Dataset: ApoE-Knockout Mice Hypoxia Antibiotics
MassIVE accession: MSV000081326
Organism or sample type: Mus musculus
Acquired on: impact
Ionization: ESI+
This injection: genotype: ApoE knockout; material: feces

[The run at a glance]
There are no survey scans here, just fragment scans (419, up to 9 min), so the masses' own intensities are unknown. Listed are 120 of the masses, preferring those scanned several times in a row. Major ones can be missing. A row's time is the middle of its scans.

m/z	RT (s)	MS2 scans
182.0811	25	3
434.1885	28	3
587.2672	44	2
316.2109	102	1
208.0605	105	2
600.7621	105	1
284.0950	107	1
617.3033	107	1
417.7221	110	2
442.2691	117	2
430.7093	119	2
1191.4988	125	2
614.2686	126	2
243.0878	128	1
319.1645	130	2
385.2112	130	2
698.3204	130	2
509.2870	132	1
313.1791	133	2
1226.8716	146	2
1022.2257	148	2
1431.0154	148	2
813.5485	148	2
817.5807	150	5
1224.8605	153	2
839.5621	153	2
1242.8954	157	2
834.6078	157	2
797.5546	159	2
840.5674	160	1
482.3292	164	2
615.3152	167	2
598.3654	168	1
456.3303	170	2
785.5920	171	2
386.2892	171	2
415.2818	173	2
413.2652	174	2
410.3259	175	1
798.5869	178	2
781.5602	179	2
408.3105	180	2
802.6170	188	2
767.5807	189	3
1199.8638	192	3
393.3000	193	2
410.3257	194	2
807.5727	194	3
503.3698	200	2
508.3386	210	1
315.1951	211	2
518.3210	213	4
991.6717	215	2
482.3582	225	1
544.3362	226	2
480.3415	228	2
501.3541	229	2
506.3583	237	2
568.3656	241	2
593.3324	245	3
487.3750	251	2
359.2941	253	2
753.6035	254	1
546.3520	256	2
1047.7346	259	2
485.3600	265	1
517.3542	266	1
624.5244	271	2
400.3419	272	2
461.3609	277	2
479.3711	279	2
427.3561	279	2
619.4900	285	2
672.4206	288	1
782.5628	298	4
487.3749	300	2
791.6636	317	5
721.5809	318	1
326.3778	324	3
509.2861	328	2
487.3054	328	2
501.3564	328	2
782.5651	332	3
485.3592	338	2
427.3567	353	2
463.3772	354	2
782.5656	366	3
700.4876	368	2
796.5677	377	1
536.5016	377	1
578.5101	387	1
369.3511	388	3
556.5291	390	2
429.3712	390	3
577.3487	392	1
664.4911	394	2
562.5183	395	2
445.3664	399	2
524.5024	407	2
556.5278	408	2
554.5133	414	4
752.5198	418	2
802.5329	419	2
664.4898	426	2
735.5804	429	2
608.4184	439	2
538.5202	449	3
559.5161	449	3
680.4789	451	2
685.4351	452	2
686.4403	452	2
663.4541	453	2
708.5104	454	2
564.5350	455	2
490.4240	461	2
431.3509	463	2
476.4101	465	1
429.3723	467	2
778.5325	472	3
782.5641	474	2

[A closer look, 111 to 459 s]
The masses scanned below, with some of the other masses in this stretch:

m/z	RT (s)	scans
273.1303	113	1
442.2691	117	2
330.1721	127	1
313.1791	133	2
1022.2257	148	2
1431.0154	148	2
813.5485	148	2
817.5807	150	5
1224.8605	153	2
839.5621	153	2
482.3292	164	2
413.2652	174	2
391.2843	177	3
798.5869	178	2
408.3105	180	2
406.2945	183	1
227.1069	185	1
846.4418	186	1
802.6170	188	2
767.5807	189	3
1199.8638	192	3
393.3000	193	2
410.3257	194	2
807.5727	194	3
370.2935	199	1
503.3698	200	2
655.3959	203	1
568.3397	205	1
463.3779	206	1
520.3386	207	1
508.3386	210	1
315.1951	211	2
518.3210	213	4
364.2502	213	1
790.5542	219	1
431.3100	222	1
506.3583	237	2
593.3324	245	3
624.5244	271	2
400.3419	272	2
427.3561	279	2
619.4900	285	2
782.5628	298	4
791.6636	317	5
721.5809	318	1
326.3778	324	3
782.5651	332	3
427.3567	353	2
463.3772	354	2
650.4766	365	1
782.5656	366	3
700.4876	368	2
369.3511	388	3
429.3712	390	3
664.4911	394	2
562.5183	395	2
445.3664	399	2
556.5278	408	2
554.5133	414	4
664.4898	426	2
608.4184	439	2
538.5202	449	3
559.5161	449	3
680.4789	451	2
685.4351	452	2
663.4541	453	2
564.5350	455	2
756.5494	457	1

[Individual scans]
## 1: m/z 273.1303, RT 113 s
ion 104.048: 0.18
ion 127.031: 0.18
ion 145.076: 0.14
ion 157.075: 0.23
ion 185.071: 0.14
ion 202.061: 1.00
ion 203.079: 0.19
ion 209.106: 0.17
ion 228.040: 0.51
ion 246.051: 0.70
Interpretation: Not annotated.

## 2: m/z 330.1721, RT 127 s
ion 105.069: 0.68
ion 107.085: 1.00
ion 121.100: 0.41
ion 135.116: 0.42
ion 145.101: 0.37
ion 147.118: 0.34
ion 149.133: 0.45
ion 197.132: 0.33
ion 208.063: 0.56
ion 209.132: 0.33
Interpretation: Tentative composition C16H28NO4S+.
Peaks: m/z 105.069 C8H9+ | m/z 107.085 C8H11+ | m/z 135.116 C10H15+ (C6H13NO4S lost) | m/z 145.101 C11H13+ | m/z 149.133 C11H17+ (C5H11NO4S lost) | m/z 197.132 C15H17+ | m/z 208.063 C7H14NO4S+ (C9H14 lost)

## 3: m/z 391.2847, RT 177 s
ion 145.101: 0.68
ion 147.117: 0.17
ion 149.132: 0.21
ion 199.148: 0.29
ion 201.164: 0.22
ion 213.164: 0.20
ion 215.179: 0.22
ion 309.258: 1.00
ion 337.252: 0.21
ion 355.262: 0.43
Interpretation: Neutral formula C24H38O4 ([M+H]+); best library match 12-Ketolithocholic acid, SMILES CC(CCC(=O)O)C1CCC2C3CCC4CC(O)CCC4(C)C3CC(=O)C12C. Belongs to Lipids and lipid-like molecules > Steroids and steroid derivatives.
Peaks: m/z 145.101 C11H13+ | m/z 147.117 C11H15+ | m/z 149.132 C11H17+ | m/z 199.148 C15H19+ (C9H20O4 lost) | m/z 201.164 C15H21+ (C9H18O4 lost) | m/z 213.164 C16H21+ (C8H18O4 lost) | m/z 215.179 C16H23+ (C8H16O4 lost) | m/z 309.258 C23H33+ | m/z 337.252 C24H33O+ (3 H2O lost) | m/z 355.262 C24H35O2+ (2 H2O lost)

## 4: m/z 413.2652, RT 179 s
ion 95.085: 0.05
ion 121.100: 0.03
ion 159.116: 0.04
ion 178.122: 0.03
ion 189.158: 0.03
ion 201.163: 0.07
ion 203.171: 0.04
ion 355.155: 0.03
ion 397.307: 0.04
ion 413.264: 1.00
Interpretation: Comes out with scan 3, and together they fit one molecule, C24H38O4, as [M+H]+ there and [M+Na]+ here. That would make the ion C24H38NaO4+.

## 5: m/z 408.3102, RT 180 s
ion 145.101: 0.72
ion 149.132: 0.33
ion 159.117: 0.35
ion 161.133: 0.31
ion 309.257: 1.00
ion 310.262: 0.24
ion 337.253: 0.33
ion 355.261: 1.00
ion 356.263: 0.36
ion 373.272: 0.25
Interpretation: Appears at about the same time as scan 3, and the two masses fit one molecule, C24H38O4, as [M+H]+ there and [M+NH4]+ here. Tentative: 12-Ketolithocholic acid (C24H38O4, [M+NH4]+), CC(CCC(=O)O)C1CCC2C3CCC4CC(O)CCC4(C)C3CC(=O)C12C, or a close isomer. Belongs to Lipids and lipid-like molecules > Steroids and steroid derivatives.
Peaks: m/z 145.101 C11H13+ | m/z 149.132 C11H17+ | m/z 159.117 C12H15+ | m/z 161.133 C12H17+ | m/z 309.257 C23H33+ | m/z 337.253 C24H33O+ | m/z 355.261 C24H35O2+ (2 H2O + NH3 lost) | m/z 373.272 C24H37O3+ (H2O + NH3 lost)

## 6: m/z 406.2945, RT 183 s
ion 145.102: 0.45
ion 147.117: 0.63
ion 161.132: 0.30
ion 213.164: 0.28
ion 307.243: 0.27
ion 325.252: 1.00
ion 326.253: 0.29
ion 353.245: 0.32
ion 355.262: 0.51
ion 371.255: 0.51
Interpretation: Likely formula C24H36O4 ([M+NH4]+, ion C24H40NO4+). Likely class: Steroids and steroid derivatives.
Peaks: m/z 145.102 C11H13+ | m/z 147.117 C11H15+ | m/z 161.132 C12H17+ | m/z 213.164 C16H21+ (C8H19NO4 lost) | m/z 307.243 C23H31+ | m/z 325.252 C23H33O+ | m/z 353.245 C24H33O2+ (2 H2O + NH3 lost) | m/z 371.255 C24H35O3+ (H2O + NH3 lost)
Candidates, with the chance of each: 3,12-Diketocholanic acid, CC(CCC(=O)O)C1CCC2C3CCC4CC(=O)CCC4(C)C3CC(=O)C12C as [M+NH4]+ 0.49 | CC(CCC(N)=O)C1CCC2C3C(O)CC4CC(O)CCC4(C)C3CC(=O)C12C as [M+H]+ 0.04 | 7,12-Dioxo-5beta-cholan-24-oic acid, CC(CCC(=O)O)C1CCC2C3C(=O)CC4CCCCC4(C)C3CC(=O)C12C as [M+NH4]+ 0.03 | other 0.44

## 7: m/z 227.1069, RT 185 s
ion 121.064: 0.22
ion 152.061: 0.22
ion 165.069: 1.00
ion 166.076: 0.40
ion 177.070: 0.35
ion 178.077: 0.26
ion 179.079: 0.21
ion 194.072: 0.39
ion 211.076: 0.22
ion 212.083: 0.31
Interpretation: [M+H]+ of C15H14O2; best candidate, uncertain: Pinosylvin methyl ether, COc1cc(O)cc(C=Cc2ccccc2)c1. Likely class: Stilbenes.
Peaks: m/z 121.064 C8H9O+ (C7H6O lost) | m/z 152.061 C12H8+• | m/z 165.069 C13H9+ (C2H6O2 lost) | m/z 177.070 C14H9+ | m/z 178.077 C14H10+• | m/z 194.072 C14H10O+• | m/z 211.076 C14H11O2+ (CH4 lost) | m/z 212.083 C14H12O2+•
Candidates for C15H14O2 [M+H]+, with the chance of each: Pinosylvin methyl ether, COc1cc(O)cc(C=Cc2ccccc2)c1 0.61 | 5-methoxy-2-[(E)-2-phenylethenyl]phenol, COc1ccc(C=Cc2ccccc2)c(O)c1 0.06 | other 0.33

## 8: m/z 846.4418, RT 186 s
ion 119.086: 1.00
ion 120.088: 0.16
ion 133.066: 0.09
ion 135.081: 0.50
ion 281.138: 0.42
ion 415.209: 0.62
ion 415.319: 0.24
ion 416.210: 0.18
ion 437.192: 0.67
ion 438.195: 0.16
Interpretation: Tentative composition C48H64NO12+. This ion alone may not settle the call.
Peaks: m/z 119.086 C9H11+ | m/z 135.081 C9H11O+ | m/z 281.138 C15H21O5+ | m/z 415.209 C24H31O6+ | m/z 415.319 C27H43O3+ | m/z 437.192 C26H29O6+

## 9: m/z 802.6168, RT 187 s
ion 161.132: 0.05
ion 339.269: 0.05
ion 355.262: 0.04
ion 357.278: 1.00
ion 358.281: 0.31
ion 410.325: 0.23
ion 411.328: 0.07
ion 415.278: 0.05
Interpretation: Likely Deoxycholic acid, CC(CCC(=O)O)C1CCC2C3CCC4CC(O)CCC4(C)C3CC(O)C12C or a close isomer (C24H40O4, [2M+NH4]+). Likely class: Steroids and steroid derivatives. This ion alone may not settle the call.
Peaks: m/z 161.132 C12H17+ | m/z 339.269 C24H35O+ | m/z 355.262 C24H35O2+ | m/z 357.278 C24H37O2+ | m/z 410.325 C24H44NO4+

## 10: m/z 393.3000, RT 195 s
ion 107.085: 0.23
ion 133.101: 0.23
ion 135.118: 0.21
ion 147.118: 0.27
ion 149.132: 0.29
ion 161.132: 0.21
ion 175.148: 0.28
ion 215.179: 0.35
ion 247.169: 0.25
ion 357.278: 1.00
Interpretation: Elutes with scan 9, and together they fit one molecule, C24H40O4, as [2M+NH4]+ there and [M+H]+ here. Tentatively Deoxycholic acid, CC(CCC(=O)O)C1CCC2C3CCC4CC(O)CCC4(C)C3CC(O)C12C or a related isomer (C24H40O4, [M+H]+). Likely class: Steroids and steroid derivatives.
Peaks: m/z 107.085 C8H11+ | m/z 133.101 C10H13+ | m/z 149.132 C11H17+ | m/z 161.132 C12H17+ | m/z 175.148 C13H19+ | m/z 215.179 C16H23+ (C8H18O4 lost) | m/z 247.169 C16H23O2+ (C8H18O2 lost) | m/z 357.278 C24H37O2+ (2 H2O lost)
Candidates for C24H40O4 [M+H]+, with the chance of each: Deoxycholic acid, CC(CCC(=O)O)C1CCC2C3CCC4CC(O)CCC4(C)C3CC(O)C12C 0.37 | Hyodeoxycholic acid, CC(CCC(=O)O)C1CCC2C3CC(O)C4CC(O)CCC4(C)C3CCC12C 0.11 | ChenoDeoxyCholic acid, CC(CCC(=O)O)C1CCC2C3C(O)CC4CC(O)CCC4(C)C3CCC12C 0.11 | CC(CCC(=O)O)C1CCC2C3CCC4CC(O)CCC4(C)C3C(O)CC12C 0.04 | other 0.37

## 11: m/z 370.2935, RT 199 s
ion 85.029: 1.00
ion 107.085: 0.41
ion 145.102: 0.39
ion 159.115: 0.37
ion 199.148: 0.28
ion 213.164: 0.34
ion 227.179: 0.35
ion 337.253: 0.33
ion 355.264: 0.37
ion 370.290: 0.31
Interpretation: Ion formula C21H40NO4+; adduct and structure open. This scan alone may not settle the call.

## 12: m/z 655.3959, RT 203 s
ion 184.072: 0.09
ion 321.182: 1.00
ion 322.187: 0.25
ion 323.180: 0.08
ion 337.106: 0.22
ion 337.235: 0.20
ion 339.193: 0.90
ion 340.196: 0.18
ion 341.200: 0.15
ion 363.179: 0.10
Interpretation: Tentative composition C40H56NaO6+. This scan alone may not settle the call.
Peaks: m/z 321.182 C20H26NaO2+

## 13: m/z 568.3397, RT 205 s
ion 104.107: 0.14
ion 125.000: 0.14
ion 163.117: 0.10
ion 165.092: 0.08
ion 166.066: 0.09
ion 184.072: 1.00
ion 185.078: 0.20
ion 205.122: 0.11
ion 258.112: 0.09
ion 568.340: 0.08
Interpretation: Tentatively the lipid LPC 22:6 (C30H50NO7P, [M+H]+).
Peaks: m/z 104.107 C5H14NO+ | m/z 125.000 C2H6O4P+ | m/z 166.066 C12H8N+ | m/z 184.072 C5H15NO4P+ | m/z 205.122 C13H17O2+ | m/z 258.112 C15H16NO3+ | m/z 568.340 C30H51NO7P+ (precursor)

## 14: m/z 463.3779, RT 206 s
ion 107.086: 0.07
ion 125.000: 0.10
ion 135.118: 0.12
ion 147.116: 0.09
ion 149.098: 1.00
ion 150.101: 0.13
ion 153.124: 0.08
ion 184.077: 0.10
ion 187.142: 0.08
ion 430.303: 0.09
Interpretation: Tentative composition C29H51O4+. Much of the strong signal is not assigned to this ion.

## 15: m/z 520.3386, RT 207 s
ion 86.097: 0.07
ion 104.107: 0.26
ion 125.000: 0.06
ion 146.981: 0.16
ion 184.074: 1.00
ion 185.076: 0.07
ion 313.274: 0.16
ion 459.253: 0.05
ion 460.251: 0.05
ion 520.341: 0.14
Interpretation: Tentatively the lipid LPC 18:2 (C26H50NO7P, [M+H]+).
Peaks: m/z 86.097 C5H12N+ | m/z 104.107 C5H14NO+ | m/z 125.000 C2H6O4P+ | m/z 184.074 C5H15NO4P+ | m/z 313.274 C19H37O3+ | m/z 520.341 C26H51NO7P+ (precursor)

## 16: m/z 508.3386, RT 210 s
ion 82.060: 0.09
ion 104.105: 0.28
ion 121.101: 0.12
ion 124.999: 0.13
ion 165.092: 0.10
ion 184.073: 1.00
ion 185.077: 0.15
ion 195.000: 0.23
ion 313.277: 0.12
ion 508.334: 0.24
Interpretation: Likely formula C25H50NO7P ([M+H]+, ion C25H51NO7P+). Likely class: Glycerophospholipids.
Peaks: m/z 121.101 C9H13+ | m/z 124.999 C2H6O4P+ | m/z 165.092 C10H13O2+ | m/z 184.073 C5H15NO4P+ | m/z 313.277 C22H35N+• | m/z 508.334 C25H51NO7P+ (precursor)

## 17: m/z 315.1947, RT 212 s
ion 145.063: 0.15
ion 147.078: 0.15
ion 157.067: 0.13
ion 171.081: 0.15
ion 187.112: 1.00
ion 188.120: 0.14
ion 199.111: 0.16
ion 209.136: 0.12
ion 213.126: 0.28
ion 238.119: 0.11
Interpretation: Likely CC(C)c1ccc2c(c1)C(=O)CC1C(C)(C(=O)O)CCCC21C or a close isomer (C20H26O3, [M+H]+). Likely class: Prenol lipids.
Peaks: m/z 171.081 C12H11O+ (C8H16O2 lost) | m/z 187.112 C13H15O+ (C7H12O2 lost) | m/z 188.120 C13H16O+• | m/z 199.111 C14H15O+ (C6H12O2 lost) | m/z 213.126 C15H17O+ (C5H10O2 lost)
Candidates for C20H26O3 [M+H]+, with the chance of each: CC(C)c1ccc2c(c1)C(=O)CC1C(C)(C(=O)O)CCCC21C 0.47 | other 0.53

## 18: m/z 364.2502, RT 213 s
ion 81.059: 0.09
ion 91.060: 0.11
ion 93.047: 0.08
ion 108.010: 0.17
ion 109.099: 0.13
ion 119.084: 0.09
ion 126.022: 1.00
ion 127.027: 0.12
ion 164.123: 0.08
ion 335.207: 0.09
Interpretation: Likely Tau-C16:0, CCCCCCCCCCCCCCCC(=O)NCCS(=O)(=O)O or a close isomer (C18H37NO4S, [M+H]+). Likely class: Fatty Acyls.
Peaks: m/z 108.010 C2H6NO2S+ | m/z 119.084 C9H11+ | m/z 126.022 C2H8NO3S+
Candidates for C18H37NO4S [M+H]+, with the chance of each: Tau-C16:0, CCCCCCCCCCCCCCCC(=O)NCCS(=O)(=O)O 0.31 | other 0.69

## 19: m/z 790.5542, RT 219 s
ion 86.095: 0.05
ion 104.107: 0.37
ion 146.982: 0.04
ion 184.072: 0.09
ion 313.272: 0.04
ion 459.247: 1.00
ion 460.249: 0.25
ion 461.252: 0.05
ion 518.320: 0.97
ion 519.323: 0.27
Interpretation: Tentatively the lipid PC 34:2;O2 (C42H80NO10P, [M+H]+). This scan alone may not settle the call.
Peaks: m/z 104.107 C5H14NO+ | m/z 184.072 C5H15NO4P+ | m/z 313.272 C19H37O3+ | m/z 459.247 C23H40O7P+

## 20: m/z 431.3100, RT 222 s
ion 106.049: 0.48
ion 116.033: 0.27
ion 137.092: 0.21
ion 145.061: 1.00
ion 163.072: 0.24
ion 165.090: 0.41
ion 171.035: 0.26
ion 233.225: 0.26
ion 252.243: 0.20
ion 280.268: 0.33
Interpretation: Likely formula C22H42N2O6 ([M+H]+, ion C22H43N2O6+). Likely class: Carboxylic acids and derivatives. This scan alone may not settle the call.
Peaks: m/z 106.049 C3H8NO3+ | m/z 116.033 C4H6NO3+ | m/z 137.092 C4H13N2O3+ | m/z 145.061 C5H9N2O3+ | m/z 165.090 C10H13O2+ | m/z 233.225 C17H29+ (C5H14N2O6 lost)

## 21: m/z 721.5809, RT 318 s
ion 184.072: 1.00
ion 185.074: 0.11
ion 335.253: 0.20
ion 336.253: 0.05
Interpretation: Likely formula C39H81N2O7P ([M+H]+, ion C39H82N2O7P+).
Peaks: m/z 184.072 C5H15NO4P+ | m/z 336.253 C20H34NO3+

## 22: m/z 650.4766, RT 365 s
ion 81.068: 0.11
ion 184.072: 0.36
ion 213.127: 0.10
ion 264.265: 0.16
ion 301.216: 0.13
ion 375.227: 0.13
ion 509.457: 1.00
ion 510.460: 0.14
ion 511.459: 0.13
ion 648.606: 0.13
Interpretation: Tentative composition C34H69NO8P+. Likely class: Glycerophospholipids.
Peaks: m/z 184.072 C5H15NO4P+ | m/z 213.127 C15H17O+ | m/z 301.216 C20H29O2+ | m/z 375.227 C19H36O5P+ | m/z 509.457 C32H61O4+ (C2H8NO4P lost)

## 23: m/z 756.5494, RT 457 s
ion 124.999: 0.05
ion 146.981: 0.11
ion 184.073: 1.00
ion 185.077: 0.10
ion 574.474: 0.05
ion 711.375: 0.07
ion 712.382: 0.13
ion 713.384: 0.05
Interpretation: Tentative composition C42H79NO8P+.
Peaks: m/z 124.999 C2H6O4P+ | m/z 184.073 C5H15NO4P+

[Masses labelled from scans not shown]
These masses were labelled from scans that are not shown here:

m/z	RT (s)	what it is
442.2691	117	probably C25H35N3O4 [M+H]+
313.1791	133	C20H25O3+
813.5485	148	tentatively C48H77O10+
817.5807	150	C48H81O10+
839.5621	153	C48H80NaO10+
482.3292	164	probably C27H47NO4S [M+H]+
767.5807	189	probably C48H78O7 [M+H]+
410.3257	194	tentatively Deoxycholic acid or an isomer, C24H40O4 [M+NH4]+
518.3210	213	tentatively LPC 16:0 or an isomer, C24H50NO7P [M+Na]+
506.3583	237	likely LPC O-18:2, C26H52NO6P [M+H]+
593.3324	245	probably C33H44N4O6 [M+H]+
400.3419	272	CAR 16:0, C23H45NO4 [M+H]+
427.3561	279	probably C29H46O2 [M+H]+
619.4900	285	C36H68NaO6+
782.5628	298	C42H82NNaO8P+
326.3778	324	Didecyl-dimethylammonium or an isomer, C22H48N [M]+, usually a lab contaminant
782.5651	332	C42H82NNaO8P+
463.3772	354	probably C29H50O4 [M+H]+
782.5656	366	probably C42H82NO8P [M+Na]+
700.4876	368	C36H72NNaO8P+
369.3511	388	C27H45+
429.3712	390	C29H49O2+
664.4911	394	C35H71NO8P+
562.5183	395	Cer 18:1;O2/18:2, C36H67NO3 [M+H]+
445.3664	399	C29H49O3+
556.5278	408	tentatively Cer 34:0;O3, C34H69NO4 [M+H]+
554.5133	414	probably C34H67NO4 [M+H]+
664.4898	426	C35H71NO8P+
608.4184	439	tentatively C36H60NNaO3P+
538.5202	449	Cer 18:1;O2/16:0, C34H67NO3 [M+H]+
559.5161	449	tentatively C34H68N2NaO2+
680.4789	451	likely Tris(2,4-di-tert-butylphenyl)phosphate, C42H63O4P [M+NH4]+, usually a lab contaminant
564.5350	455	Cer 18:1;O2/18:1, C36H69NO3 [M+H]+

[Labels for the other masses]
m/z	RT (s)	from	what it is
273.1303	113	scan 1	unknown
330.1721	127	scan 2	tentatively C16H28NO4S+
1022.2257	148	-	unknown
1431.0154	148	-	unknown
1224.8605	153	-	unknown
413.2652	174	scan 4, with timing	probably [M+Na]+ of the molecule that gives 391.2843 (putatively 12-Ketolithocholic acid)
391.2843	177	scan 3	putatively 12-Ketolithocholic acid, C24H38O4 [M+H]+
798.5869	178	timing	probably [2M+NH4]+ of the molecule that gives 391.2843 (putatively 12-Ketolithocholic acid)
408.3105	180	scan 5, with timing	probably [M+NH4]+ of the molecule that gives 391.2843 (putatively 12-Ketolithocholic acid)
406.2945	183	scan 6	probably C24H36O4 [M+NH4]+
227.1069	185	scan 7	tentatively Pinosylvin methyl ether, C15H14O2 [M+H]+
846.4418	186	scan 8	tentatively C48H64NO12+
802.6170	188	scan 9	likely Deoxycholic acid or an isomer, C24H40O4 [2M+NH4]+
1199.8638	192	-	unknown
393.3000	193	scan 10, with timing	probably [M+H]+ of the molecule that gives 802.6170 (likely Deoxycholic acid or an isomer)
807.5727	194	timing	probably [2M+Na]+ of the molecule that gives 410.3257 (tentatively Deoxycholic acid or an isomer)
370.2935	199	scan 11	probably C21H40NO4+
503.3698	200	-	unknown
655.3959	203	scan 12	tentatively C40H56NaO6+
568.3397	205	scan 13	tentatively LPC 22:6, C30H50NO7P [M+H]+
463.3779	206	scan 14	tentatively C29H51O4+ (the spectrum may be mixed)
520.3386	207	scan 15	tentatively LPC 18:2, C26H50NO7P [M+H]+
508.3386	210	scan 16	probably C25H50NO7P [M+H]+
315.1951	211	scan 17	likely CC(C)c1ccc2c(c1)C(=O)CC1C(C)(C(=O)O)CCCC21C or an isomer, C20H26O3 [M+H]+
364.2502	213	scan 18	likely Tau-C16:0 or an isomer, C18H37NO4S [M+H]+
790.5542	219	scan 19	tentatively PC 34:2;O2, C42H80NO10P [M+H]+
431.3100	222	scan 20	probably C22H42N2O6 [M+H]+
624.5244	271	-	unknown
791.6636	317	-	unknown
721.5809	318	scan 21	probably C39H81N2O7P [M+H]+
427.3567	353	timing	probably [M+H-2H2O]+ of the molecule that gives 463.3772 (C29H50O4)
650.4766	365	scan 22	tentatively C34H69NO8P+
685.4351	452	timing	probably [M+Na]+ of the molecule that gives 680.4789 (likely Tris(2,4-di-tert-butylphenyl)phosphate), usually a lab contaminant
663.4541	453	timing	probably [M+H]+ of the molecule that gives 680.4789 (likely Tris(2,4-di-tert-butylphenyl)phosphate), usually a lab contaminant
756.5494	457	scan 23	tentatively C42H79NO8P+

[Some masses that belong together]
- At 177 s, 4 masses probably come from one molecule, putatively 12-Ketolithocholic acid (C24H38O4): 391.2843 [M+H]+, 413.2652 [M+Na]+, 408.3105 [M+NH4]+ and 798.5869 [2M+NH4]+.
- At 188 s, 2 masses probably come from one molecule, likely Deoxycholic acid or an isomer (C24H40O4): 802.6170 [2M+NH4]+ and 393.3000 [M+H]+.
- At 194 s, 2 masses probably come from one molecule, tentatively Deoxycholic acid or an isomer (C24H40O4): 410.3257 [M+NH4]+ and 807.5727 [2M+Na]+.
- At 354 s, 2 masses probably come from one molecule, C29H50O4: 463.3772 [M+H]+ and 427.3567 [M+H-2H2O]+.
- At 451 s, 3 masses probably come from one molecule, likely Tris(2,4-di-tert-butylphenyl)phosphate (C42H63O4P), usually a lab contaminant: 680.4789 [M+NH4]+, 663.4541 [M+H]+ and 685.4351 [M+Na]+.